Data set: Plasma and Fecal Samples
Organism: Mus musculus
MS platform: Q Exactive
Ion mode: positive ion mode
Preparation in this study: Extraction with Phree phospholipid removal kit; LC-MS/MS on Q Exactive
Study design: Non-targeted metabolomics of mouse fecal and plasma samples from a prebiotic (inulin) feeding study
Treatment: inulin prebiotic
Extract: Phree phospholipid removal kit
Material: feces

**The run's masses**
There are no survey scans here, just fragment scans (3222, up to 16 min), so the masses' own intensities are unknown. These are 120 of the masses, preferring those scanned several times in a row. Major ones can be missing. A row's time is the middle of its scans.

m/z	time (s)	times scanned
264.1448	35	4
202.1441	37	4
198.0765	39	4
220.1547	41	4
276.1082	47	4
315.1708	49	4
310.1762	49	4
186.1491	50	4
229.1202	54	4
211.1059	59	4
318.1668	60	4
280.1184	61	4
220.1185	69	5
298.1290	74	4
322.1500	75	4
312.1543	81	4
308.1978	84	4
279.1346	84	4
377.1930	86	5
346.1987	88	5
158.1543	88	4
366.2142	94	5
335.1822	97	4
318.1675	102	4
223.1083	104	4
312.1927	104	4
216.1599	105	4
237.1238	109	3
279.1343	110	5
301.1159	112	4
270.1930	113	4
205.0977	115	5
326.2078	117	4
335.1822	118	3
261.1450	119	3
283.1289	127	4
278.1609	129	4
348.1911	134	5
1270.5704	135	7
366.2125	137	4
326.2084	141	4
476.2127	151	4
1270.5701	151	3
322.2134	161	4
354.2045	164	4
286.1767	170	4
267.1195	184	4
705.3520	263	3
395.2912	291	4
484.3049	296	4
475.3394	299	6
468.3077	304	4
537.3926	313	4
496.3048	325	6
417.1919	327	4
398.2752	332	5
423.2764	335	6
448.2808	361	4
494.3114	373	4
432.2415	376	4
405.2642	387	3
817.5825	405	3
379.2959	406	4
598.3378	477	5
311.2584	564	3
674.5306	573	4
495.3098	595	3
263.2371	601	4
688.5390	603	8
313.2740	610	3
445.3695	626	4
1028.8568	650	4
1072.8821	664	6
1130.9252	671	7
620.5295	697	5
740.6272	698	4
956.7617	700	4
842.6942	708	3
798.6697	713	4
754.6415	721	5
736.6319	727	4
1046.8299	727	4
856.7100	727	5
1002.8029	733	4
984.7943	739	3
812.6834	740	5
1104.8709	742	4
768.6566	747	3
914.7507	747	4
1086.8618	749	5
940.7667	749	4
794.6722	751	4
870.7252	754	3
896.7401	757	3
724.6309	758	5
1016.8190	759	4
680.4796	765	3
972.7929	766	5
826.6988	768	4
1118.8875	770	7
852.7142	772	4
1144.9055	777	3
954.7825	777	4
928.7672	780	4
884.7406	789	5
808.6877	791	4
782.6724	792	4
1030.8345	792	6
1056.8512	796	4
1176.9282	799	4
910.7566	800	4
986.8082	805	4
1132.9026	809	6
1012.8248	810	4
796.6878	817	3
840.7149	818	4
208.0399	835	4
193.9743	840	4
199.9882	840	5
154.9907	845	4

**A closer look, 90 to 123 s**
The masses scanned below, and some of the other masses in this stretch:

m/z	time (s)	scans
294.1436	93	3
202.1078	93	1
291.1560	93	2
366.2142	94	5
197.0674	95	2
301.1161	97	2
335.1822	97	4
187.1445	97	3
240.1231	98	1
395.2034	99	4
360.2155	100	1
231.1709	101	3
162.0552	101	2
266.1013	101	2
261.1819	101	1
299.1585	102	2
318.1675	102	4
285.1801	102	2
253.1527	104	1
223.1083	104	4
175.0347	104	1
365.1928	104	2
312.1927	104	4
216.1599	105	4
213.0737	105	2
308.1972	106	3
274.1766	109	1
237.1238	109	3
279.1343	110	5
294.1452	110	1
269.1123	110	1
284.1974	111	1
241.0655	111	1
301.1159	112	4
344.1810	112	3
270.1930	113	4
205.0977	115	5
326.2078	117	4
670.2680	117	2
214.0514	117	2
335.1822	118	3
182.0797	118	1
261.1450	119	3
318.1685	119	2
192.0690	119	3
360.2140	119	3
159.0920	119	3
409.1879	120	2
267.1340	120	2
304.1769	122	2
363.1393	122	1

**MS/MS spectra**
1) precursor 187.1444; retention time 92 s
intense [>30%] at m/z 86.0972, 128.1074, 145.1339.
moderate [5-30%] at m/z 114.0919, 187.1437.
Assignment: Best structure, with high confidence: N-(5-acetamidopentyl)acetamide, CC(=O)NCCCCCNC(C)=O (C9H18N2O2, [M+H]+). Estimated probability 0.99. Class: Carboxylic acids and derivatives.
Candidates for C9H18N2O2 [M+H]+, with the chance of each:
- N-(5-acetamidopentyl)acetamide, CC(=O)NCCCCCNC(C)=O, p=99%
- other, p=1%
Peaks:
- m/z 86.0972 C5H12N+
- m/z 114.0919 C6H12NO+ from *CCCCNC(C)=O
- m/z 128.1074 C7H14NO+ from *CCCCCNC(C)=O
- m/z 145.1339 C7H17N2O+
- m/z 187.1437 C9H19N2O2+ precursor

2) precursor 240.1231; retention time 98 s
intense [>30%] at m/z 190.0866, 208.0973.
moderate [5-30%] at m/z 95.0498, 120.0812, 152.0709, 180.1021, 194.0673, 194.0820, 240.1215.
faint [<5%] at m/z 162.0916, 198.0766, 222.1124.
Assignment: Ion C12H18NO4+, likely [M+H]+ of C12H17NO4; structure open. Estimated probability 0.96.
Peaks:
- m/z 95.0498 C6H7O+
- m/z 120.0812 C8H10N+
- m/z 152.0709 C8H10NO2+
- m/z 162.0916 C10H12NO+
- m/z 180.1021 C10H14NO2+
- m/z 190.0866 C11H12NO2+
- m/z 194.0820 C10H12NO3+
- m/z 198.0766 C9H12NO4+
- m/z 208.0973 C11H14NO3+
- m/z 222.1124 C12H16NO3+
- m/z 240.1215 C12H18NO4+ precursor

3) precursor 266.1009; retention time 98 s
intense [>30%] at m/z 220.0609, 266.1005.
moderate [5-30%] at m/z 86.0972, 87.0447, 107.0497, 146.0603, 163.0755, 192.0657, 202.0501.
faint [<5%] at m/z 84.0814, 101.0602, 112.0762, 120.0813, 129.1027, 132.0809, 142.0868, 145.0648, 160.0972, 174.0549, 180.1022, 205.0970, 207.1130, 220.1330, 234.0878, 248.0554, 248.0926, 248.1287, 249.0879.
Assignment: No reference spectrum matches. No formula scored well. Fragments with one fitting formula: 160.0972 C7H14NO3+, 142.0868 C7H12NO2+, 132.0809 C9H10N+, 129.1027 C6H13N2O+, 120.0813 C8H10N+, 112.0762 C6H10NO+, 107.0497 C7H7O+, 101.0602 C5H9O2+, 87.0447 C4H7O2+, 86.0972 C5H12N+, 84.0814 C5H10N+. Often a marker: 86.0972 (leucine or isoleucine immonium), 84.0814 (lysine or pipecolate immonium); isomers are possible.

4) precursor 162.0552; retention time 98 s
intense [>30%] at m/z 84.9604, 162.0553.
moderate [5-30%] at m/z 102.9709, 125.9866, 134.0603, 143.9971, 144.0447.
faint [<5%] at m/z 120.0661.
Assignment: Ion formula probably C9H8NO2+.

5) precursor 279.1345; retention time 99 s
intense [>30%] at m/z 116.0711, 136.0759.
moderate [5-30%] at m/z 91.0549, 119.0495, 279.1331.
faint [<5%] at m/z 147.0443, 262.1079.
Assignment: Neutral formula C14H18N2O4 ([M+H]+); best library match tyrosyl-proline, SMILES NC(Cc1ccc(O)cc1)C(=O)N1CCCC1C(=O)O. A positional isomer or stereoisomer could give the same spectrum. (Organic acids and derivatives > Carboxylic acids and derivatives).
Peaks:
- m/z 91.0549 C7H7+ benzyl/tropylium
- m/z 116.0711 C5H10NO2+ from *N1CCCC1C(=O)O
- m/z 119.0495 C8H7O+
- m/z 136.0759 C8H10NO+ tyrosine immonium
- m/z 147.0443 C9H7O2+
- m/z 262.1079 C14H16NO4+
- m/z 279.1331 C14H19N2O4+ precursor

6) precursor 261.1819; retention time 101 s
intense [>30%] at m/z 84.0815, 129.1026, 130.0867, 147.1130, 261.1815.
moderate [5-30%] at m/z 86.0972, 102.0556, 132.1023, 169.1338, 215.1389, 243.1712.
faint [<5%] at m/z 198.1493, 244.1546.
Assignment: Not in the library, but it fragments like Lys-C4:0 (CCCC(=O)NC(CCCCN)C(=O)O) offset by +44.0262 = +C2H4O. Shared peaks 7, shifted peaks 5. So [M+H]+ of C12H24N2O4. The formula is firmer than the structure.
Peaks:
- m/z 84.0815 C5H10N+
- m/z 86.0972 C5H12N+
- m/z 129.1026 C6H13N2O+
- m/z 130.0867 C6H12NO2+
- m/z 132.1023 C6H14NO2+
- m/z 147.1130 C6H15N2O2+
- m/z 198.1493 C11H20NO2+
- m/z 243.1712 C12H23N2O3+
- m/z 244.1546 C12H22NO4+
- m/z 261.1815 C12H25N2O4+ precursor

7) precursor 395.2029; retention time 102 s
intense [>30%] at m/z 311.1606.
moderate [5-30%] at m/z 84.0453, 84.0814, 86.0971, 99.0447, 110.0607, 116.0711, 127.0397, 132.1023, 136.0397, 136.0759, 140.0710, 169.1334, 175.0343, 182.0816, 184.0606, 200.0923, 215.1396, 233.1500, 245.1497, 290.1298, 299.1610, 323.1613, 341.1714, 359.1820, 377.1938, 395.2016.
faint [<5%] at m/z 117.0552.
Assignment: Ion C16H31N2O9+, likely [M+H]+ of C16H30N2O9; structure open. Estimated probability 0.85.
Peaks:
- m/z 84.0453 C4H6NO+
- m/z 84.0814 C5H10N+
- m/z 86.0971 C5H12N+
- m/z 99.0447 C5H7O2+
- m/z 110.0607 C6H8NO+
- m/z 116.0711 C5H10NO2+
- m/z 117.0552 C5H9O3+
- m/z 127.0397 C6H7O3+
- m/z 132.1023 C6H14NO2+
- m/z 136.0397 C7H6NO2+
- m/z 136.0759 C8H10NO+
- m/z 140.0710 C7H10NO2+
- m/z 169.1334 C9H17N2O+
- m/z 182.0816 C9H12NO3+
- m/z 184.0606 C8H10NO4+
- m/z 200.0923 C9H14NO4+
- m/z 215.1396 C10H19N2O3+
- m/z 233.1500 C10H21N2O4+
- m/z 245.1497 C11H21N2O4+
- m/z 299.1610 C14H23N2O5+
- m/z 311.1606 C15H23N2O5+
- m/z 323.1613 C16H23N2O5+
- m/z 341.1714 C16H25N2O6+
- m/z 359.1820 C16H27N2O7+
- m/z 377.1938 C16H29N2O8+
- m/z 395.2016 C16H31N2O9+ precursor

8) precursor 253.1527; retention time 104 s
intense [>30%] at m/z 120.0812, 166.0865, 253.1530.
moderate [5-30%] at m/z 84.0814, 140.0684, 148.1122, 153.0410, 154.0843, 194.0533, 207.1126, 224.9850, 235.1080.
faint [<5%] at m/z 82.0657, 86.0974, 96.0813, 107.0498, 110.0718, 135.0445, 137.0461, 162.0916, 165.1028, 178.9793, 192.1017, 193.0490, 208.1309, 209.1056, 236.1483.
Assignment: Ion C11H22N2NaO3+, likely [M+Na]+ of C11H22N2O3; structure open. Estimated probability 0.92. Class: Carboxylic acids and derivatives. Another ion of the same compound would help confirm this.
Peaks:
- m/z 82.0657 C5H8N+
- m/z 84.0814 C5H10N+
- m/z 86.0974 C5H12N+
- m/z 96.0813 C6H10N+
- m/z 107.0498 C7H7O+
- m/z 120.0812 C8H10N+
- m/z 135.0445 C8H7O2+
- m/z 140.0684 C5H11NNaO2+
- m/z 148.1122 C10H14N+
- m/z 154.0843 C6H13NNaO2+
- m/z 162.0916 C10H12NO+
- m/z 165.1028 C9H13N2O+
- m/z 166.0865 C9H12NO2+
- m/z 208.1309 C10H19NNaO2+
- m/z 253.1530 C11H22N2NaO3+ precursor

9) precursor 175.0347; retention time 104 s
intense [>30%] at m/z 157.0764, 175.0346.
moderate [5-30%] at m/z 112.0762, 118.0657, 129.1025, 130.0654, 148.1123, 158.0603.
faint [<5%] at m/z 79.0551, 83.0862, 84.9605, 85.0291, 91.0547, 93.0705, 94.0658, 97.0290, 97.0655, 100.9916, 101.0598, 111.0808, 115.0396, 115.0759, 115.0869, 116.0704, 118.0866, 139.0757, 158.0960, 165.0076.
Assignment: Likely inorganic or metal-containing ion. This scan alone may not settle the call. Estimated probability 0.77.

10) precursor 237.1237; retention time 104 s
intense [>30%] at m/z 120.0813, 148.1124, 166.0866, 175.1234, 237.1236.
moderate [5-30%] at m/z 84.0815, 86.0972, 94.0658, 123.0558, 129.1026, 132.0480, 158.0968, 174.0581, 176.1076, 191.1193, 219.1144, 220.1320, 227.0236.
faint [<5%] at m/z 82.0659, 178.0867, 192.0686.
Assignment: Ion C12H17N2O3+, likely [M+H]+ of C12H16N2O3; structure open. Estimated probability 0.83.
Candidates for C12H16N2O3 [M+H]+, with the chance of each:
- Ala-phe, CC(N)C(=O)NC(Cc1ccccc1)C(=O)O, p=17%
- other, p=83%
Peaks:
- m/z 82.0659 C5H8N+
- m/z 84.0815 C5H10N+
- m/z 86.0972 C5H12N+
- m/z 94.0658 C6H8N+
- m/z 120.0813 C8H10N+
- m/z 123.0558 C6H7N2O+
- m/z 129.1026 C6H13N2O+
- m/z 148.1124 C10H14N+
- m/z 158.0968 C11H12N+
- m/z 166.0866 C9H12NO2+
- m/z 175.1234 C11H15N2+
- m/z 176.1076 C11H14NO+
- m/z 178.0867 C10H12NO2+
- m/z 191.1193 C11H15N2O+
- m/z 219.1144 C12H15N2O2+
- m/z 237.1236 C12H17N2O3+ precursor

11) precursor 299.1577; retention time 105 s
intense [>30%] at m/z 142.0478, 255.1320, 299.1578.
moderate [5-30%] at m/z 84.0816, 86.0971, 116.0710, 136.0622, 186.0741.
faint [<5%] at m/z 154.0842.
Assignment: The ion is C12H24N2NaO5+. Another ion of the same compound would help confirm this. Estimated probability 0.93.
Peaks:
- m/z 84.0816 C5H10N+
- m/z 86.0971 C5H12N+
- m/z 116.0710 C5H10NO2+
- m/z 142.0478 C4H9NNaO3+
- m/z 154.0842 C6H13NNaO2+
- m/z 186.0741 C6H13NNaO4+
- m/z 255.1320 C10H20N2NaO4+
- m/z 299.1578 C12H24N2NaO5+ precursor

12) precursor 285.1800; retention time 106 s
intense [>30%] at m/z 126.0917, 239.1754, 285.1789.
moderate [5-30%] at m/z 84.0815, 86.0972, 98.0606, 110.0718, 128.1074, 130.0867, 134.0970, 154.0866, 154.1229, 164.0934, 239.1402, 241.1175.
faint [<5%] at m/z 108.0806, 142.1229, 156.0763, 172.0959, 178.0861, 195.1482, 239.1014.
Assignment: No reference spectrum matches. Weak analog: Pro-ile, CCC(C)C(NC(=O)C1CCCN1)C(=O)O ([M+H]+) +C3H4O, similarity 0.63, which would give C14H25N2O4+. Formula candidates: C14H25N2O4+, score 0.69. If right, neutral C14H24N2O4, [M+H]+. Under C14H25N2O4+: fragment formulas: 239.1754 C13H23N2O2+, 239.1402 C12H19N2O3+, 154.1229 C9H16NO+, 154.0866 C8H12NO2+, 142.1229 C8H16NO+, 134.0970 C9H12N+, 130.0867 C6H12NO2+, 128.1074 C7H14NO+, 126.0917 C7H12NO+, 108.0806 C7H10N+, 98.0606 C5H8NO+, 86.0972 C5H12N+, 84.0815 C5H10N+. Precursor loses CH2O2 to 239.1754.

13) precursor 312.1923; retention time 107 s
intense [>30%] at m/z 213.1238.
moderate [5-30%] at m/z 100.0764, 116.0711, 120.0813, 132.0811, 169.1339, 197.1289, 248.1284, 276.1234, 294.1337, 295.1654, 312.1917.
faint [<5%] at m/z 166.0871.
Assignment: [M+H]+ of C15H25N3O4; probably Val-pro-pro, CC(C)C(N)C(=O)N1CCCC1C(=O)N1CCCC1C(=O)O or a near isomer. Estimated probability 0.86.
Candidates for C15H25N3O4 [M+H]+, with the chance of each:
- Val-pro-pro, CC(C)C(N)C(=O)N1CCCC1C(=O)N1CCCC1C(=O)O, p=46%
- other, p=54%
Peaks:
- m/z 100.0764 C5H10NO+
- m/z 116.0711 C5H10NO2+
- m/z 120.0813 C8H10N+
- m/z 132.0811 C9H10N+
- m/z 166.0871 C9H12NO2+
- m/z 169.1339 C9H17N2O+
- m/z 197.1289 C10H17N2O2+
- m/z 213.1238 C10H17N2O3+
- m/z 248.1284 C14H18NO3+
- m/z 295.1654 C15H23N2O4+
- m/z 312.1917 C15H26N3O4+ precursor

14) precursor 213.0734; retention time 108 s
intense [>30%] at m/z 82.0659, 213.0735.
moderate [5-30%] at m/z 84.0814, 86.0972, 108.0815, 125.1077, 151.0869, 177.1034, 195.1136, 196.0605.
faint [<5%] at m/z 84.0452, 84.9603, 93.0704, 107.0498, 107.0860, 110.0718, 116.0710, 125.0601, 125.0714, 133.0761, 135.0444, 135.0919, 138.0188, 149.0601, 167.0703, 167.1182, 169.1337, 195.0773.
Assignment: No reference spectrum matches. No formula scored well. Fragments with one fitting formula: 133.0761 C8H9N2+, 108.0815 C7H10N+.

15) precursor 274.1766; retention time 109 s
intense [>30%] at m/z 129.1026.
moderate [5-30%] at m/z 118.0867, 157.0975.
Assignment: Tentatively Gly-Val-Val, CC(C)C(NC(=O)C(NC(=O)CN)C(C)C)C(=O)O or a related isomer (C12H23N3O4, [M+H]+). Estimated probability 0.63.
Peaks:
- m/z 118.0867 C5H12NO2+
- m/z 129.1026 C6H13N2O+
- m/z 157.0975 C7H13N2O2+

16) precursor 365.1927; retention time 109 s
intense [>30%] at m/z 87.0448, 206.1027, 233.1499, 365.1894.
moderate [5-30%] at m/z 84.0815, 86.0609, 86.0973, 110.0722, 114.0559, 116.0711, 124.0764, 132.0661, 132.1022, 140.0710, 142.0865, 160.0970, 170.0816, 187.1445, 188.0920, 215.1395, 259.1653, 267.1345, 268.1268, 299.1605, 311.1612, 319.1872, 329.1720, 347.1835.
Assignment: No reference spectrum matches. Formula candidates: C15H29N2O8+, score 0.80. If right, neutral C15H28N2O8, [M+H]+. Under C15H29N2O8+: assigned ions: 347.1835 C15H27N2O7+, 329.1720 C15H25N2O6+, 319.1872 C14H27N2O6+, 311.1612 C15H23N2O5+, 299.1605 C14H23N2O5+, 267.1345 C13H19N2O4+, 259.1653 C12H23N2O4+, 233.1499 C10H21N2O4+, 215.1395 C10H19N2O3+, 206.1027 C8H16NO5+, 188.0920 C8H14NO4+, 187.1445 C9H19N2O2+, 170.0816 C8H12NO3+, 160.0970 C7H14NO3+, 142.0865 C7H12NO2+, 140.0710 C7H10NO2+, 132.1022 C6H14NO2+, 132.0661 C5H10NO3+, 124.0764 C7H10NO+, 116.0711 C5H10NO2+, 114.0559 C5H8NO2+, 87.0448 C4H7O2+, 86.0973 C5H12N+, 86.0609 C4H8NO+, 84.0815 C5H10N+. Precursor loses H2O to 347.1835, CH2O2 to 319.1872, 3 H2O to 311.1612, C5H8O4 to 233.1499.

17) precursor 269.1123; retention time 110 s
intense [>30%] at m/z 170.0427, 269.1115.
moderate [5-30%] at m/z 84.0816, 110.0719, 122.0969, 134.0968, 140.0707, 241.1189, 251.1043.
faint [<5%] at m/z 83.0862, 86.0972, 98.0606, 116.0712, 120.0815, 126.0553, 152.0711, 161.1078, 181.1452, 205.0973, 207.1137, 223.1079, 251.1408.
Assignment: Ion formula probably C10H18N2NaO5+. Estimated probability 0.78.
Peaks:
- m/z 83.0862 C6H11+
- m/z 84.0816 C5H10N+
- m/z 86.0972 C5H12N+
- m/z 98.0606 C5H8NO+
- m/z 116.0712 C5H10NO2+
- m/z 120.0815 C8H10N+
- m/z 122.0969 C8H12N+
- m/z 126.0553 C6H8NO2+
- m/z 134.0968 C9H12N+
- m/z 140.0707 C7H10NO2+
- m/z 152.0711 C8H10NO2+
- m/z 170.0427 C5H9NNaO4+
- m/z 269.1115 C10H18N2NaO5+ precursor

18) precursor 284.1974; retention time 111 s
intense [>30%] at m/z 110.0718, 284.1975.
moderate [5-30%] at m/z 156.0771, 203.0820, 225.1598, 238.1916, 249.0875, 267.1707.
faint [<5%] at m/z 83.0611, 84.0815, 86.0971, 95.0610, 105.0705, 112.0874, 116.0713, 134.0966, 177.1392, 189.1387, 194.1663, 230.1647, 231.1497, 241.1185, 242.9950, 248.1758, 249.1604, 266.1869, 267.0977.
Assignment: Ion C14H26N3O3+, likely [M+H]+ of C14H25N3O3; structure open. Estimated probability 0.87. Class: Carboxylic acids and derivatives.
Peaks:
- m/z 83.0611 C4H7N2+
- m/z 84.0815 C5H10N+
- m/z 86.0971 C5H12N+
- m/z 95.0610 C5H7N2+
- m/z 105.0705 C8H9+
- m/z 110.0718 C5H8N3+
- m/z 112.0874 C5H10N3+
- m/z 116.0713 C5H10NO2+
- m/z 134.0966 C9H12N+
- m/z 156.0771 C6H10N3O2+
- m/z 177.1392 C11H17N2+
- m/z 189.1387 C12H17N2+
- m/z 194.1663 C11H20N3+
- m/z 225.1598 C12H21N2O2+
- m/z 230.1647 C14H20N3+
- m/z 231.1497 C14H19N2O+
- m/z 238.1916 C13H24N3O+
- m/z 248.1758 C14H22N3O+
- m/z 249.1604 C14H21N2O2+
- m/z 266.1869 C14H24N3O2+
- m/z 267.1707 C14H23N2O3+
- m/z 284.1975 C14H26N3O3+ precursor

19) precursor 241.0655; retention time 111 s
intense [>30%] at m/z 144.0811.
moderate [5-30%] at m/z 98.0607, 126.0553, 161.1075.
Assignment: [M+H]+ of C10H12N2O3S, probably 2-(1H-indol-3-yl)ethylsulfamic acid, O=S(=O)(O)NCCc1c[nH]c2ccccc12. Estimated probability 0.74.
Candidates for C10H12N2O3S [M+H]+, with the chance of each:
- 2-(1H-indol-3-yl)ethylsulfamic acid, O=S(=O)(O)NCCc1c[nH]c2ccccc12, p=74%
- other, p=26%
Peaks:
- m/z 98.0607 C5H8NO+
- m/z 126.0553 C6H8NO2+
- m/z 144.0811 C10H10N+ from *CCc1c[nH]c2ccccc12
- m/z 161.1075 C10H13N2+ from *NCCc1c[nH]c2ccccc12

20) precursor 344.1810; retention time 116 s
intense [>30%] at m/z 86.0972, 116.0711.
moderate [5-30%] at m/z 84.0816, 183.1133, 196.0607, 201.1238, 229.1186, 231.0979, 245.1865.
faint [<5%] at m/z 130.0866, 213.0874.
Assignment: Ion C15H26N3O6+, likely [M+H]+ of C15H25N3O6; structure open. Estimated probability 1.00. Class: Polypeptides.
Candidates for C15H25N3O6 [M+H]+, with the chance of each:
- Ile-Asp-Pro, CCC(C)C(N)C(=O)NC(CC(=O)O)C(=O)N1CCCC1C(=O)O, p=18%
- Leu-Asp-Pro, CC(C)CC(N)C(=O)NC(CC(=O)O)C(=O)N1CCCC1C(=O)O, p=17%
- other, p=65%
Peaks:
- m/z 84.0816 C5H10N+
- m/z 86.0972 C5H12N+
- m/z 116.0711 C5H10NO2+
- m/z 130.0866 C6H12NO2+
- m/z 183.1133 C9H15N2O2+
- m/z 196.0607 C9H10NO4+
- m/z 201.1238 C9H17N2O3+
- m/z 213.0874 C9H13N2O4+
- m/z 229.1186 C10H17N2O4+
- m/z 231.0979 C9H15N2O5+
- m/z 245.1865 C12H25N2O3+

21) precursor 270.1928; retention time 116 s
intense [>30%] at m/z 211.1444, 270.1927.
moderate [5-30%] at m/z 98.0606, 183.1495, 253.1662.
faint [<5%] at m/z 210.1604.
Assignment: Tentatively cyclo(L-Leu-Arg), CC(C)CC1NC(=O)C(CCCNC(=N)N)NC1=O or a related isomer (C12H23N5O2, [M+H]+). Estimated probability 0.51. Class: Carboxylic acids and derivatives.
Candidates for C12H23N5O2 [M+H]+, with the chance of each:
- cyclo(L-Leu-Arg), CC(C)CC1NC(=O)C(CCCNC(=N)N)NC1=O, p=36%
- CCC(C)C1NC(=O)C(CCCNC(=N)N)NC1=O (in silico), p=8%
- other, p=56%
Peaks:
- m/z 98.0606 C5H8NO+
- m/z 183.1495 C10H19N2O+
- m/z 210.1604 C11H20N3O+
- m/z 211.1444 C11H19N2O2+
- m/z 253.1662 C12H21N4O2+
- m/z 270.1927 C12H24N5O2+ precursor

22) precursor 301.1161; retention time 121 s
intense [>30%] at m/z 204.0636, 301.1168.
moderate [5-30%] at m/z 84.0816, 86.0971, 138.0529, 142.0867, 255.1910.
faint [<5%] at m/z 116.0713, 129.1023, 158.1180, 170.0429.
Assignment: This mass peaks at the same time as that of scan 5, and the two masses fit one molecule, C14H18N2O4, as [M+H]+ there and [M+Na]+ here. The ion is then C14H18N2NaO4+.
Candidates for C14H18N2O4 [M+Na]+, with the chance of each:
- prolyltyrosine, O=C(O)C(Cc1ccc(O)cc1)NC(=O)C1CCCN1, p=33%
- tyrosyl-proline, NC(Cc1ccc(O)cc1)C(=O)N1CCCC1C(=O)O, p=3%
- other, p=64%
Peaks:
- m/z 84.0816 C5H10N+
- m/z 86.0971 C5H12N+
- m/z 116.0713 C5H10NO2+
- m/z 129.1023 C6H13N2O+
- m/z 138.0529 C5H9NNaO2+
- m/z 142.0867 C7H12NO2+
- m/z 158.1180 C8H16NO2+
- m/z 170.0429 C5H9NNaO4+
- m/z 204.0636 C9H11NNaO3+
- m/z 301.1168 C14H18N2NaO4+ precursor

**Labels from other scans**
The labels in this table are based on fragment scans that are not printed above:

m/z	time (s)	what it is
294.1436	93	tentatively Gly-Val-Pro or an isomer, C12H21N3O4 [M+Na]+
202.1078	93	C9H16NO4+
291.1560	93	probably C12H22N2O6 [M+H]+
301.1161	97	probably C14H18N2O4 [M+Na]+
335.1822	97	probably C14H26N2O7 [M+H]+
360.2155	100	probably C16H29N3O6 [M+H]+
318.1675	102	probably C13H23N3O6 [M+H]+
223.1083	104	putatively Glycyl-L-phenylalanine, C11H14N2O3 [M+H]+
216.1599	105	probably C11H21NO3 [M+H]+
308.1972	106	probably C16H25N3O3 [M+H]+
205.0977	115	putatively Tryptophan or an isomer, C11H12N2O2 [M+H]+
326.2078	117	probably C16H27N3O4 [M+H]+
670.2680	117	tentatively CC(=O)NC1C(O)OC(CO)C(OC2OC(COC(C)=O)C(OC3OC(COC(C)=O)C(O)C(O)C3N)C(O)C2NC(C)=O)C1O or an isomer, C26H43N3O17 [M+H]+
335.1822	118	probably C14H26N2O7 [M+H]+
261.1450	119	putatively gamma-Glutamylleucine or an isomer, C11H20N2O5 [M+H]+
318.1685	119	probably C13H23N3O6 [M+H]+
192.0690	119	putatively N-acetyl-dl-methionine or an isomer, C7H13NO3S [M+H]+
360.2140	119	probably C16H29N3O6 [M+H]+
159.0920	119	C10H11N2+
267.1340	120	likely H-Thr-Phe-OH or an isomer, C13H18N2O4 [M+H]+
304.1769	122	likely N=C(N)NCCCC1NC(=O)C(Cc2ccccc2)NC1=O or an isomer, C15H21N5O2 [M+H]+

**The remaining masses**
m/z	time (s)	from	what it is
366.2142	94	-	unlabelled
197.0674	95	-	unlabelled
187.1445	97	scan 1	N-(5-acetamidopentyl)acetamide, C9H18N2O2 [M+H]+
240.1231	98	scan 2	probably C12H17NO4 [M+H]+
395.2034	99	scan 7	probably C16H30N2O9 [M+H]+
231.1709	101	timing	probably [M+H]+ of the molecule that gives 253.1527 (C11H22N2O3)
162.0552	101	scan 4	tentatively C9H8NO2+
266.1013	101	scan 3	unlabelled
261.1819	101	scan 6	probably C12H24N2O4 [M+H]+
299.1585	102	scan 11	probably C12H24N2NaO5+
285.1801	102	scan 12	unlabelled
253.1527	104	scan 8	probably C11H22N2O3 [M+Na]+
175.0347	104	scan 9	probably an inorganic or metal-containing ion
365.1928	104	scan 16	unlabelled
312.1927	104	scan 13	likely Val-pro-pro or an isomer, C15H25N3O4 [M+H]+
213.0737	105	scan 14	unlabelled
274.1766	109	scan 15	tentatively Gly-Val-Val or an isomer, C12H23N3O4 [M+H]+
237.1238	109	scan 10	probably C12H16N2O3 [M+H]+
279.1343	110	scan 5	putatively tyrosyl-proline, C14H18N2O4 [M+H]+
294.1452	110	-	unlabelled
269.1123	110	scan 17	tentatively C10H18N2NaO5+
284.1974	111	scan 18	probably C14H25N3O3 [M+H]+
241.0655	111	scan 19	likely 2-(1H-indol-3-yl)ethylsulfamic acid, C10H12N2O3S [M+H]+
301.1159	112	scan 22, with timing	probably [M+Na]+ of the molecule that gives 279.1343 (putatively tyrosyl-proline)
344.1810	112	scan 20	probably C15H25N3O6 [M+H]+
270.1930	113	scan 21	tentatively cyclo(L-Leu-Arg) or an isomer, C12H23N5O2 [M+H]+
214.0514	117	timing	probably [M+Na]+ of the molecule that gives 192.0690 (putatively N-acetyl-dl-methionine or an isomer)
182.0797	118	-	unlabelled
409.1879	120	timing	probably [2M+H]+ of the molecule that gives 205.0977 (putatively Tryptophan or an isomer)
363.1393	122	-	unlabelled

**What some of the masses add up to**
- At 104 s, 2 masses probably come from one molecule, C11H22N2O3: 253.1527 [M+Na]+ and 231.1709 [M+H]+.
- At 110 s, 2 masses probably come from one molecule, putatively tyrosyl-proline (C14H18N2O4): 279.1343 [M+H]+ and 301.1159 [M+Na]+.
- At 115 s, 2 masses probably come from one molecule, putatively Tryptophan or an isomer (C11H12N2O2): 205.0977 [M+H]+ and 409.1879 [2M+H]+.
- At 119 s, 2 masses probably come from one molecule, putatively N-acetyl-dl-methionine or an isomer (C7H13NO3S): 192.0690 [M+H]+ and 214.0514 [M+Na]+.